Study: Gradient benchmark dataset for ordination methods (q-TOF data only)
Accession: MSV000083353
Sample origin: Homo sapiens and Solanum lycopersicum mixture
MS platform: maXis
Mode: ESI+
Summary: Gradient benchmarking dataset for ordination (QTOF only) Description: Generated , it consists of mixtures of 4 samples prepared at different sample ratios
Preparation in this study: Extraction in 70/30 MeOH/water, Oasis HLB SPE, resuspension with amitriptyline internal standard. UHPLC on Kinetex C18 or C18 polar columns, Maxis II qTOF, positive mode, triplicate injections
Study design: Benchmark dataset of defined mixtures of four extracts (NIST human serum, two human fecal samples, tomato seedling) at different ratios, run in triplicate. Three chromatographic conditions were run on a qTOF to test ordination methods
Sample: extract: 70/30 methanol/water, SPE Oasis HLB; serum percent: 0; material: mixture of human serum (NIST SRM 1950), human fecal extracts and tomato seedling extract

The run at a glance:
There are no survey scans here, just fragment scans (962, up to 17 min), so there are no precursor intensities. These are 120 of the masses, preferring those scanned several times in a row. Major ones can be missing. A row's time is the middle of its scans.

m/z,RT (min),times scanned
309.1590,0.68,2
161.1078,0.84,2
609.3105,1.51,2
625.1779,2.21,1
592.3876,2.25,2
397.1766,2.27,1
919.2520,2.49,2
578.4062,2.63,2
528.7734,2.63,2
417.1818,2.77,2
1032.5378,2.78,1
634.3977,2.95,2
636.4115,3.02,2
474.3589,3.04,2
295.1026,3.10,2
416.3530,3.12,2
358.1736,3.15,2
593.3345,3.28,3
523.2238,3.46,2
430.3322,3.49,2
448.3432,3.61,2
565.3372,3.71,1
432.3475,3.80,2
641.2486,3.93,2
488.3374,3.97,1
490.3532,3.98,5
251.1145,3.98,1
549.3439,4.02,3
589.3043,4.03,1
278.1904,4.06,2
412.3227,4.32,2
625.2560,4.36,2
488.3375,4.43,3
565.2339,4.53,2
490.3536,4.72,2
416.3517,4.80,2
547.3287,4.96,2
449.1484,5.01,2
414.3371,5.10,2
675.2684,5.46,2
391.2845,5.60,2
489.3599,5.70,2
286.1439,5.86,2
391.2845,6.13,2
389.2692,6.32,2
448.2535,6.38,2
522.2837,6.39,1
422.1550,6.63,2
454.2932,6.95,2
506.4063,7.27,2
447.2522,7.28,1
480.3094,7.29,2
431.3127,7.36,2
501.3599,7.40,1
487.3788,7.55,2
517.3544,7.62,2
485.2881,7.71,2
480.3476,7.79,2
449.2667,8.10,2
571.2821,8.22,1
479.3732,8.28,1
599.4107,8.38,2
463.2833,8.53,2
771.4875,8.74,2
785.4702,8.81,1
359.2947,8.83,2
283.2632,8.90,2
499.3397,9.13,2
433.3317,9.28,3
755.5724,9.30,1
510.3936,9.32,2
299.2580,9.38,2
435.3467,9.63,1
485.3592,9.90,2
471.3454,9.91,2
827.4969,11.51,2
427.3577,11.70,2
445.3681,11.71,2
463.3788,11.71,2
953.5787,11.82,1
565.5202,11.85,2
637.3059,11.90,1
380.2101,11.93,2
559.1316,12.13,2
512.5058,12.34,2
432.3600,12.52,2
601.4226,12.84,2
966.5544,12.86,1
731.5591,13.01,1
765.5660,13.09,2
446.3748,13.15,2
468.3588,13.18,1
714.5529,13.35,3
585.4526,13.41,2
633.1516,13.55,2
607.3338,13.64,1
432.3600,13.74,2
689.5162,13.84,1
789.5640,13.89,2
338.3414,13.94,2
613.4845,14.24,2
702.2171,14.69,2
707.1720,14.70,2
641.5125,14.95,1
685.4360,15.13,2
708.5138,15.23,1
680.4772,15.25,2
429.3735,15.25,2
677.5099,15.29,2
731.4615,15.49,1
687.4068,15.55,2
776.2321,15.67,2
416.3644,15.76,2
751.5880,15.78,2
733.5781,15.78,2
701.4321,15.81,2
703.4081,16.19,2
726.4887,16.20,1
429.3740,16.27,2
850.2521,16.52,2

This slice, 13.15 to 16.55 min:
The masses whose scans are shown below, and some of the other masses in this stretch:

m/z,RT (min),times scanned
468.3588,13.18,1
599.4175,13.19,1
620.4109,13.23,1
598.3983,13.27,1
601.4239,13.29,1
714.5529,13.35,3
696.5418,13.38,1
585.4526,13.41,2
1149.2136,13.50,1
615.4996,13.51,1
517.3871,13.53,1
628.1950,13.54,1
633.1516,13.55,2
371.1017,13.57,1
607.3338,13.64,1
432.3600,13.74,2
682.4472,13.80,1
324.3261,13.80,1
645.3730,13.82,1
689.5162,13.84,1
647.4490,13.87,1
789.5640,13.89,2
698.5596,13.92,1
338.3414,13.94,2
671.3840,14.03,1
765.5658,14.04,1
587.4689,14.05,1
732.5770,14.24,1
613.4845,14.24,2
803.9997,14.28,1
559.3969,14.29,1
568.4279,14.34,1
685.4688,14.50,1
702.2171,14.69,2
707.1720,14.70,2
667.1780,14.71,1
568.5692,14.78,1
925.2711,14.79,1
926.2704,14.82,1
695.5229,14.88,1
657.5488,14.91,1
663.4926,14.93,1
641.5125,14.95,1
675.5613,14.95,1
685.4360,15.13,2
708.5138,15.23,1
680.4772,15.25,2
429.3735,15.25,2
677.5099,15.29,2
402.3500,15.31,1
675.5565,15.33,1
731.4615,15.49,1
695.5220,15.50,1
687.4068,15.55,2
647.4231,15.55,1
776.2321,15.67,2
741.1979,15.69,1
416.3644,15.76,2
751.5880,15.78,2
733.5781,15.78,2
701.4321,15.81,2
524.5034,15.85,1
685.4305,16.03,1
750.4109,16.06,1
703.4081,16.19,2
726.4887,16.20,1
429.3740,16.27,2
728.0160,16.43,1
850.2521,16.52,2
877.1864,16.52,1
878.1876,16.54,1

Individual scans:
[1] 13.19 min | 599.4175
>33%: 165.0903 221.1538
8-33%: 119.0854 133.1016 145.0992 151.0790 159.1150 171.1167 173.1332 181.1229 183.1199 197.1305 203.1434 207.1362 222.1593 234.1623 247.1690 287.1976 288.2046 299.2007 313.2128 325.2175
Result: Small ions: 171.1167 C13H15+, 133.1016 C10H13+, 119.0854 C9H11+.

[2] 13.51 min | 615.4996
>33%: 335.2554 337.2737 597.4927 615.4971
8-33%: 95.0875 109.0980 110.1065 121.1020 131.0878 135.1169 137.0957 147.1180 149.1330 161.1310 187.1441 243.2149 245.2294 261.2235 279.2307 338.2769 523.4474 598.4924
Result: The ion is C39H67O5+. This scan alone may not settle the call.

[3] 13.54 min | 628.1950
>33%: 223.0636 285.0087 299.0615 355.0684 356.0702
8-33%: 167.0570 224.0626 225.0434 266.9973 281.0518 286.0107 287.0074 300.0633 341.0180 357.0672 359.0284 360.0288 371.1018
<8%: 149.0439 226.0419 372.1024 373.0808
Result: Reads as siloxane background ion.

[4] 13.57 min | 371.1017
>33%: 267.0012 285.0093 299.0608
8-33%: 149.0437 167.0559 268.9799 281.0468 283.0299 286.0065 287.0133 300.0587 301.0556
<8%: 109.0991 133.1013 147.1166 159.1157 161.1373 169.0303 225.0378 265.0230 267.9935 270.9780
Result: Reads as siloxane background ion.

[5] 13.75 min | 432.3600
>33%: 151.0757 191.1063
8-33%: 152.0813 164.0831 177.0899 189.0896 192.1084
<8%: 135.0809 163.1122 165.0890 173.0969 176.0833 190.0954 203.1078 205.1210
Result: Tentative formulas, best first: C24H51NO3P+ 0.09. Small ions: 151.0757 C9H11O2+, 135.0809 C9H11O+.

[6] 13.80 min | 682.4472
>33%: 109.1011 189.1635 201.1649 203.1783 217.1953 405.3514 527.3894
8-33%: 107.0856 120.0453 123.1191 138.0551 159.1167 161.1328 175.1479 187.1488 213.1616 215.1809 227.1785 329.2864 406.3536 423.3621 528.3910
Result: Tentatively 7-Epizucchini factor A, CC1(COC(=O)c2ccccc2)CCC2(C)CCC3(C)C4=C(CCC3(C)C2C1)C1(C)CCC(OC(=O)c2ccc(N)cc2)C(C)(C)C1CC4O or a related isomer (C44H59NO5, [M+H]+).
Ranked candidates for C44H59NO5 [M+H]+: 7-Epizucchini factor A, CC1(COC(=O)c2ccccc2)CCC2(C)CCC3(C)C4=C(CCC3(C)C2C1)C1(C)CCC(OC(=O)c2ccc(N)cc2)C(C)(C)C1CC4O: 0.25; not listed: 0.75
Peak assignments: 527.3894 = C37H51O2+ (loss of C7H9NO3); 423.3621 = C30H47O+; 405.3514 = C30H45+; 227.1785 = C17H23+; 217.1953 = C16H25+; 203.1783 = C15H23+; 189.1635 = C14H21+; 187.1488 = C14H19+; 175.1479 = C13H19+; 161.1328 = C12H17+; 159.1167 = C12H15+; 138.0551 = C7H8NO2+; 109.1011 = C8H13+; 107.0856 = C8H11+

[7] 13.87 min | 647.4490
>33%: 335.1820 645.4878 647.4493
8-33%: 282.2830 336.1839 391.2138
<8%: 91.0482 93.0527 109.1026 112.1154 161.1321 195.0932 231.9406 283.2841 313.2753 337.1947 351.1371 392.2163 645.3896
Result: Tentative composition C36H64NaO8+. This scan alone may not settle the call.

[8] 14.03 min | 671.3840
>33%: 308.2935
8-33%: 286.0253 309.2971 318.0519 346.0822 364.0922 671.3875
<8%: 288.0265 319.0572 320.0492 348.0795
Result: Tentative composition C38H56ClN2O6+.
Ranked candidates for C38H55ClN2O6 [M+H]+: CCCCCCCCC=CCCCCCCCC(=O)NCCOCc1nc(C)c(C(=O)OC)c(-c2ccccc2Cl)c1C(=O)OCC (in silico): 0.21; not listed: 0.79
Peak assignments: 671.3875 = precursor; 364.0922 = C18H19ClNO5+; 346.0822 = C18H17ClNO4+; 318.0519 = C16H13ClNO4+; 308.2935 = C20H38NO+; 288.0265 = C11H11ClNO6+; 286.0253 = C15H9ClNO3+

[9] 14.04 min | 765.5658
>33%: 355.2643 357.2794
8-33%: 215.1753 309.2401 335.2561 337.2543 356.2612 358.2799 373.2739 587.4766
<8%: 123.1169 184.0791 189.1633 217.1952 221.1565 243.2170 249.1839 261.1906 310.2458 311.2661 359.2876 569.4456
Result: Likely formula C48H76O7 ([M+H]+, ion C48H77O7+). This scan alone may not settle the call.
Ranked candidates: CC(CCC(=O)OC1CCC2(C)C(C1)CC(O)C1C2CCC2(C)C(C(C)CCC(=O)O)CCC12)C1CCC2C3C(=O)CC4CC(O)CCC4(C)C3CCC12C as [M+H]+: 0.16; CC(CCC(=O)O)C1CCC2C3C(O)CC4CC(OC(=O)CCC(C)C5CCC6C7C(O)CC8CC(O)CCC8(C)C7CC(O)C56C)CCC4(C)C3CCC12C as [M+H-H2O]+: 0.06; not listed: 0.78
Peak assignments: 373.2739 = C24H37O3+; 357.2794 = C24H37O2+; 355.2643 = C24H35O2+; 335.2561 = C21H35O3+; 309.2401 = C19H33O3+; 217.1952 = C16H25+; 189.1633 = C14H21+

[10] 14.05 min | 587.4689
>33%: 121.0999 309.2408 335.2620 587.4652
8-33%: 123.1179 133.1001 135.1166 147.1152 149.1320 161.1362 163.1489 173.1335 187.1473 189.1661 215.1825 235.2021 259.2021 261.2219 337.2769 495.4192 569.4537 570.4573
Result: Tentative composition C37H63O5+. This scan alone may not settle the call.

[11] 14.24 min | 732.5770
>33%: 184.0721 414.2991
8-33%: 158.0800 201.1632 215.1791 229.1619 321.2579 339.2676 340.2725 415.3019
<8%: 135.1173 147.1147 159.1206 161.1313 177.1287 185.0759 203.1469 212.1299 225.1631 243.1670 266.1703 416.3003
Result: Small ions: 161.1313 C12H17+, 135.1173 C10H15+.

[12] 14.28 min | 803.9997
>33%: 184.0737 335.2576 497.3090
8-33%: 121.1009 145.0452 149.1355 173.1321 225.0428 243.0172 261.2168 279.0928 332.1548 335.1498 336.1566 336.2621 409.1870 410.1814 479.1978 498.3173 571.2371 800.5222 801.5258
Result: Small ions: 173.1321 C13H17+, 121.1009 C9H13+.

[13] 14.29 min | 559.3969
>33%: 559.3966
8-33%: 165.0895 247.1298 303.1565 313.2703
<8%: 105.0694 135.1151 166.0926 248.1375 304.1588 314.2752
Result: Tentative composition C32H56NaO6+.
Peak assignments: 559.3966 = precursor; 303.1565 = C16H24NaO4+; 247.1298 = C13H20NaO3+; 105.0694 = C8H9+

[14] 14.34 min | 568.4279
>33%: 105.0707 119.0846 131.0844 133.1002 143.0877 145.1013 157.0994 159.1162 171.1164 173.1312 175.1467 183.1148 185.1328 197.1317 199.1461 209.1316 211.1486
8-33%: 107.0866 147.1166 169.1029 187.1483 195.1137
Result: Small ions: 171.1164 C13H15+, 159.1162 C12H15+, 147.1166 C11H15+, 145.1013 C11H13+, 133.1002 C10H13+, 119.0846 C9H11+.

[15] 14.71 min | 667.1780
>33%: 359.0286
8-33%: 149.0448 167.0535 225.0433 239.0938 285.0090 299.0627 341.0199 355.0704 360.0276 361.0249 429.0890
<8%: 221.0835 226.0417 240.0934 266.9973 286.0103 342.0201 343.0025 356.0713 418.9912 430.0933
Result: Reads as siloxane background ion.

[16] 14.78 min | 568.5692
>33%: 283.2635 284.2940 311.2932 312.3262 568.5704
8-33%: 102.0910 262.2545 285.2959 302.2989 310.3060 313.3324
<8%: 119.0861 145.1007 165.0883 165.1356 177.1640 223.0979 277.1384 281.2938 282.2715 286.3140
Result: Tentative formulas, best first: C36H74NO3+ 0.55. Top candidate: [M+H]+ of C36H73NO3. If C36H74NO3+: fragments: 312.3262 C20H42NO+, 311.2932 C20H39O2+, 284.2940 C18H38NO+, 283.2635 C18H35O2+, 177.1640 C13H21+, 145.1007 C11H13+, 119.0861 C9H11+, 102.0910 C5H12NO+.

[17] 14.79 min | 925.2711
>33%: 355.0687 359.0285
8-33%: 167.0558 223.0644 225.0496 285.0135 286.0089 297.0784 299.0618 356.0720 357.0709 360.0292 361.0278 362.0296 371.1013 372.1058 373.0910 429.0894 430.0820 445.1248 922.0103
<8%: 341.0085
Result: Reads as siloxane background ion.

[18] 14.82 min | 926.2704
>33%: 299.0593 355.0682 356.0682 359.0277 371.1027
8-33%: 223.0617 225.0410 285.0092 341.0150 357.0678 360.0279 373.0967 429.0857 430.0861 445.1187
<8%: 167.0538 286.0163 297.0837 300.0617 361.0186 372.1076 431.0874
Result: Reads as siloxane background ion.

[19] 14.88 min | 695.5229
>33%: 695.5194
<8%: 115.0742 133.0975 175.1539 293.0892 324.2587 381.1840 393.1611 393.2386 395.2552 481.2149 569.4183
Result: The ion is C42H72NaO6+. Another ion of the same compound would help confirm this.

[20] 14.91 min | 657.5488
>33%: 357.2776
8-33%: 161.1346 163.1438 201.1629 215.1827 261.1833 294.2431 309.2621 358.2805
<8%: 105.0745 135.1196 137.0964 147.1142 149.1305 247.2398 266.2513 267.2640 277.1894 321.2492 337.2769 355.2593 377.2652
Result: Likely formula C42H72O5 ([M+H]+, ion C42H73O5+). This scan alone may not settle the call.
Ranked candidates for C42H72O5 [M+H]+: CCCCCCCCC=CCCCCCCCC(=O)OC1CCC2(C)C(CCC3C2CC(O)C2(C)C(C(C)CCC(=O)O)CCC32)C1: 0.13; CCCCCCCCC=CCCCCCCCC(=O)OC1CCC2(C)C(C1)CC(O)C1C2CCC2(C)C(C(C)CCC(=O)O)CCC12 (in silico): 0.09; CCCCCCCCC=CCCCCCCCC(=O)OC1CC2CC(O)CCC2(C)C2CCC3(C)C(C(C)CCC(=O)O)CCC3C12: 0.04; not listed: 0.74
Peak assignments: 357.2776 = C24H37O2+; 261.1833 = C17H25O2+; 201.1629 = C15H21+; 137.0964 = C9H13O+

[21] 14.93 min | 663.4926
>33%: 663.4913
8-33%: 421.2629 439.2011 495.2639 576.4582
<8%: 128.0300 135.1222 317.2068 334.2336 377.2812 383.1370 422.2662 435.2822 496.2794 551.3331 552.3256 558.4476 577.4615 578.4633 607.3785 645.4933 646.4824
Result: Likely formula C36H68N2O7 ([M+Na]+, ion C36H68N2NaO7+).

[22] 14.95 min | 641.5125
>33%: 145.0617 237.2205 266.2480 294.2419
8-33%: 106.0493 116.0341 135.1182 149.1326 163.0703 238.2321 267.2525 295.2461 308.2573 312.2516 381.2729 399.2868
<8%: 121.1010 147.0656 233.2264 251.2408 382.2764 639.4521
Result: Comes out with scan 21, and the two masses fit one molecule, C36H68N2O7, as [M+Na]+ there and [M+H]+ here. That would make the ion C36H69N2O7+.
Ranked candidates for C36H68N2O7 [M+H]+: Topostin D (D640), CCCCCCCCCCCCCC(CC(=O)NCC(=O)NC(CO)C(=O)O)OC(=O)CCCCCCCCCCCC(C)C: 0.21; CC(C)CCCCCCCCCCCC(=O)OC(CCCCCCCCCCC(C)C)CC(=O)NCC(=O)NC(CO)C(=O)O: 0.20; NAGlySer 15:0/16:0, CCCCCCCCCCCCCCC(=O)OC(CCCCCCCC)CCCCCCC(=O)NCC(=O)NC(CO)C(=O)O: 0.13; not listed: 0.46
Peak assignments: 399.2868 = C21H39N2O5+; 381.2729 = C21H37N2O4+; 312.2516 = C18H34NO3+; 308.2573 = C19H34NO2+; 294.2419 = C18H32NO2+; 266.2480 = C17H32NO+; 237.2205 = C16H29O+; 233.2264 = C17H29+; 163.0703 = C5H11N2O4+; 149.1326 = C11H17+; 121.1010 = C9H13+; 116.0341 = C4H6NO3+; 106.0493 = C3H8NO3+

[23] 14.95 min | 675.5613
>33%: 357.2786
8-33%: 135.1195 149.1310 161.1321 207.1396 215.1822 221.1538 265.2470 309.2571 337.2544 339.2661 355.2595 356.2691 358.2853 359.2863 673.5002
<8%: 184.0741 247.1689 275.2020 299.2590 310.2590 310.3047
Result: Small ions: 161.1321 C12H17+.

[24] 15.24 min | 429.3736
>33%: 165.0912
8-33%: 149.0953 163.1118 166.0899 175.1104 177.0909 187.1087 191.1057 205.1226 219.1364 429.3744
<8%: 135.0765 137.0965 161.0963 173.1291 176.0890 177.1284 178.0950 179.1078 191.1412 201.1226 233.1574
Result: Likely formula C29H48O2 ([M+H]+, ion C29H49O2+). Class: Prenol lipids.
Peak assignments: 429.3744 = precursor; 219.1364 = C14H19O2+; 205.1226 = C13H17O2+; 191.1057 = C12H15O2+; 177.0909 = C11H13O2+; 175.1104 = C12H15O+; 165.0912 = C10H13O2+; 163.1118 = C11H15O+; 149.0953 = C10H13O+; 137.0965 = C9H13O+

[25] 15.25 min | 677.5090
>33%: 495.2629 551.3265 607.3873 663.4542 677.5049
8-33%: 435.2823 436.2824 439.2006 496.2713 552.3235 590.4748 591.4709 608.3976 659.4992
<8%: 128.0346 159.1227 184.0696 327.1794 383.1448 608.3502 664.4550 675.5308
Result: The ion is C37H70N2NaO7+. Another ion of the same compound would help confirm this. Much of the strong signal is not assigned to this ion.

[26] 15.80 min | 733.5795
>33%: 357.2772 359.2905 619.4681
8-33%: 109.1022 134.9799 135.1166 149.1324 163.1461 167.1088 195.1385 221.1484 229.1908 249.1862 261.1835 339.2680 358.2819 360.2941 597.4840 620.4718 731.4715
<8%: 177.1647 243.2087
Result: Likely formula C48H76O5 ([M+H]+, ion C48H77O5+).
Ranked candidates: CCC=CCC=CCC=CCC=CCC=CCCCCCCCC(=O)OC1CCC2(C)C(CCC3C2CC(O)C2(C)C(C(C)CCC(=O)O)CCC32)C1 as [M+H]+: 0.29; CC(CCC(=O)O)C1CCC2C3CCC4CC(OC(=O)CCC(C)C5CCC6C7CCC8CC(O)CCC8(C)C7CC(O)C56C)CCC4(C)C3CCC12C as [M+H-H2O]+: 0.07; CC(CCC(=O)OC1CCC2(C)C(C1)CC(O)C1C2CCC2(C)C(C(C)CCC(=O)O)CCC12)C1CCC2C3C(O)CC4CCCCC4(C)C3CCC12C as [M+H-H2O]+: 0.04; CC(CCC(=O)OC1CCC2(C)C(CCC3C2CC(O)C2(C)C(C(C)CCC(=O)O)CCC32)C1)C1CCC2C3CCC4CC(O)CCC4(C)C3CCC12C as [M+H-H2O]+: 0.04; not listed: 0.56
Peak assignments: 619.4681 = C41H63O4+ (loss of C7H14O); 597.4840 = C39H65O4+ (loss of C9H12O); 357.2772 = C24H37O2+; 339.2680 = C24H35O+; 261.1835 = C17H25O2+; 195.1385 = C12H19O2+; 149.1324 = C11H17+; 135.1166 = C10H15+

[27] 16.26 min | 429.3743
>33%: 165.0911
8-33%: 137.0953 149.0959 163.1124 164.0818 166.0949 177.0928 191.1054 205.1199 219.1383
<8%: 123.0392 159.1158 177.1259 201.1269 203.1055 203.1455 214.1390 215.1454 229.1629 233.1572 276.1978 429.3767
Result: The ion is C29H49O2+. This scan alone may not settle the call.
Ranked candidates for C29H48O2 [M+H]+: Cc1c(C)c2c(c(C)c1O)CCC(C)(C=CCC(C)CCCC(C)CCCC(C)C)O2: 0.23; not listed: 0.77
Peak assignments: 429.3767 = precursor; 219.1383 = C14H19O2+; 203.1055 = C13H15O2+; 201.1269 = C14H17O+; 191.1054 = C12H15O2+; 165.0911 = C10H13O2+; 163.1124 = C11H15O+; 159.1158 = C12H15+; 149.0959 = C10H13O+; 137.0953 = C9H13O+

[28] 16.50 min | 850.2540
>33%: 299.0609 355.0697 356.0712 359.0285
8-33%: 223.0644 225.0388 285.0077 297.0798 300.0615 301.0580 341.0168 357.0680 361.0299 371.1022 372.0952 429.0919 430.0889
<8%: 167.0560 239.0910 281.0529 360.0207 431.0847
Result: Reads as siloxane background ion.

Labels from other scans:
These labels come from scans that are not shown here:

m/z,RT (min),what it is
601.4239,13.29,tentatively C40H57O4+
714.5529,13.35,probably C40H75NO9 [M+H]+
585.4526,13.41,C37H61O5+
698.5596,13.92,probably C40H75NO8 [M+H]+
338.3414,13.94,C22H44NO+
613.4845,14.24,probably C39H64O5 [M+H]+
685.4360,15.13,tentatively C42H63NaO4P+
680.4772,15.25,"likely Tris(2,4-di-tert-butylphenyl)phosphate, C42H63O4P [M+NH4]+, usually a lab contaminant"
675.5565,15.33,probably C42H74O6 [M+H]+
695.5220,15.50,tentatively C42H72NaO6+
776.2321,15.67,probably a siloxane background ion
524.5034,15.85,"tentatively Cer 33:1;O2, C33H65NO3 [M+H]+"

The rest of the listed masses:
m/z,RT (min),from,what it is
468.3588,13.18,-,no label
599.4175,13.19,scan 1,no label
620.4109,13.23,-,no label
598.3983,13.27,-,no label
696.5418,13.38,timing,probably [M+H-H2O]+ of the molecule that gives 714.5529 (C40H75NO9)
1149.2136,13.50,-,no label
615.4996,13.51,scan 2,probably C39H67O5+
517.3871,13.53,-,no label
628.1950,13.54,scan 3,probably a siloxane background ion
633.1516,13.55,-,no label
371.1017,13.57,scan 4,probably a siloxane background ion
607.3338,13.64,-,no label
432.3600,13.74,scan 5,no label
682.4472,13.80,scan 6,"tentatively 7-Epizucchini factor A or an isomer, C44H59NO5 [M+H]+"
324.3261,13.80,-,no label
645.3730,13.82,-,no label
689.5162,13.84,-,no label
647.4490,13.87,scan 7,tentatively C36H64NaO8+
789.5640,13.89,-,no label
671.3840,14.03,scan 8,tentatively C38H56ClN2O6+
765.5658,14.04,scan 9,probably C48H76O7 [M+H]+
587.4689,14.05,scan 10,tentatively C37H63O5+
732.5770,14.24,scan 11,no label
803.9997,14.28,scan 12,no label
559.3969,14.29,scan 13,tentatively C32H56NaO6+
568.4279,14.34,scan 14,no label
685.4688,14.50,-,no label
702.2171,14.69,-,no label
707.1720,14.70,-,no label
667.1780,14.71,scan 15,probably a siloxane background ion
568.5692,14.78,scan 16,no label
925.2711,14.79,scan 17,probably a siloxane background ion
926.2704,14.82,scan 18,probably a siloxane background ion
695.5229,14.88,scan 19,probably C42H72NaO6+
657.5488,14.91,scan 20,probably C42H72O5 [M+H]+
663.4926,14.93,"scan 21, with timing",probably [M+Na]+ of the molecule that gives 641.5125 (C36H68N2O7)
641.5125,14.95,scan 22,probably C36H68N2O7 [M+H]+
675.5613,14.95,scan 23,no label
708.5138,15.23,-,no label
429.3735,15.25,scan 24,probably C29H48O2 [M+H]+
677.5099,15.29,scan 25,probably C37H70N2NaO7+ (the spectrum may be mixed)
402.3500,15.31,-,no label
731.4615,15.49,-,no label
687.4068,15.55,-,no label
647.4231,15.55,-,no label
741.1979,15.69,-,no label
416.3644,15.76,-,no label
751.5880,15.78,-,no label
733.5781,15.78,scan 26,probably C48H76O5 [M+H]+
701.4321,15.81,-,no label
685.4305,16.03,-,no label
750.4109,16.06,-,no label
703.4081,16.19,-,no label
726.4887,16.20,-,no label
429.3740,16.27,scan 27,probably C29H49O2+
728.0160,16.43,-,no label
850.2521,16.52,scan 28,probably a siloxane background ion
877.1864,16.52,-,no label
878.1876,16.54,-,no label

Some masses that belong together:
- At 13.35 min, 2 masses probably come from one molecule, C40H75NO9: 714.5529 [M+H]+ and 696.5418 [M+H-H2O]+.
- At 14.95 min, 2 masses probably come from one molecule, C36H68N2O7: 641.5125 [M+H]+ and 663.4926 [M+Na]+.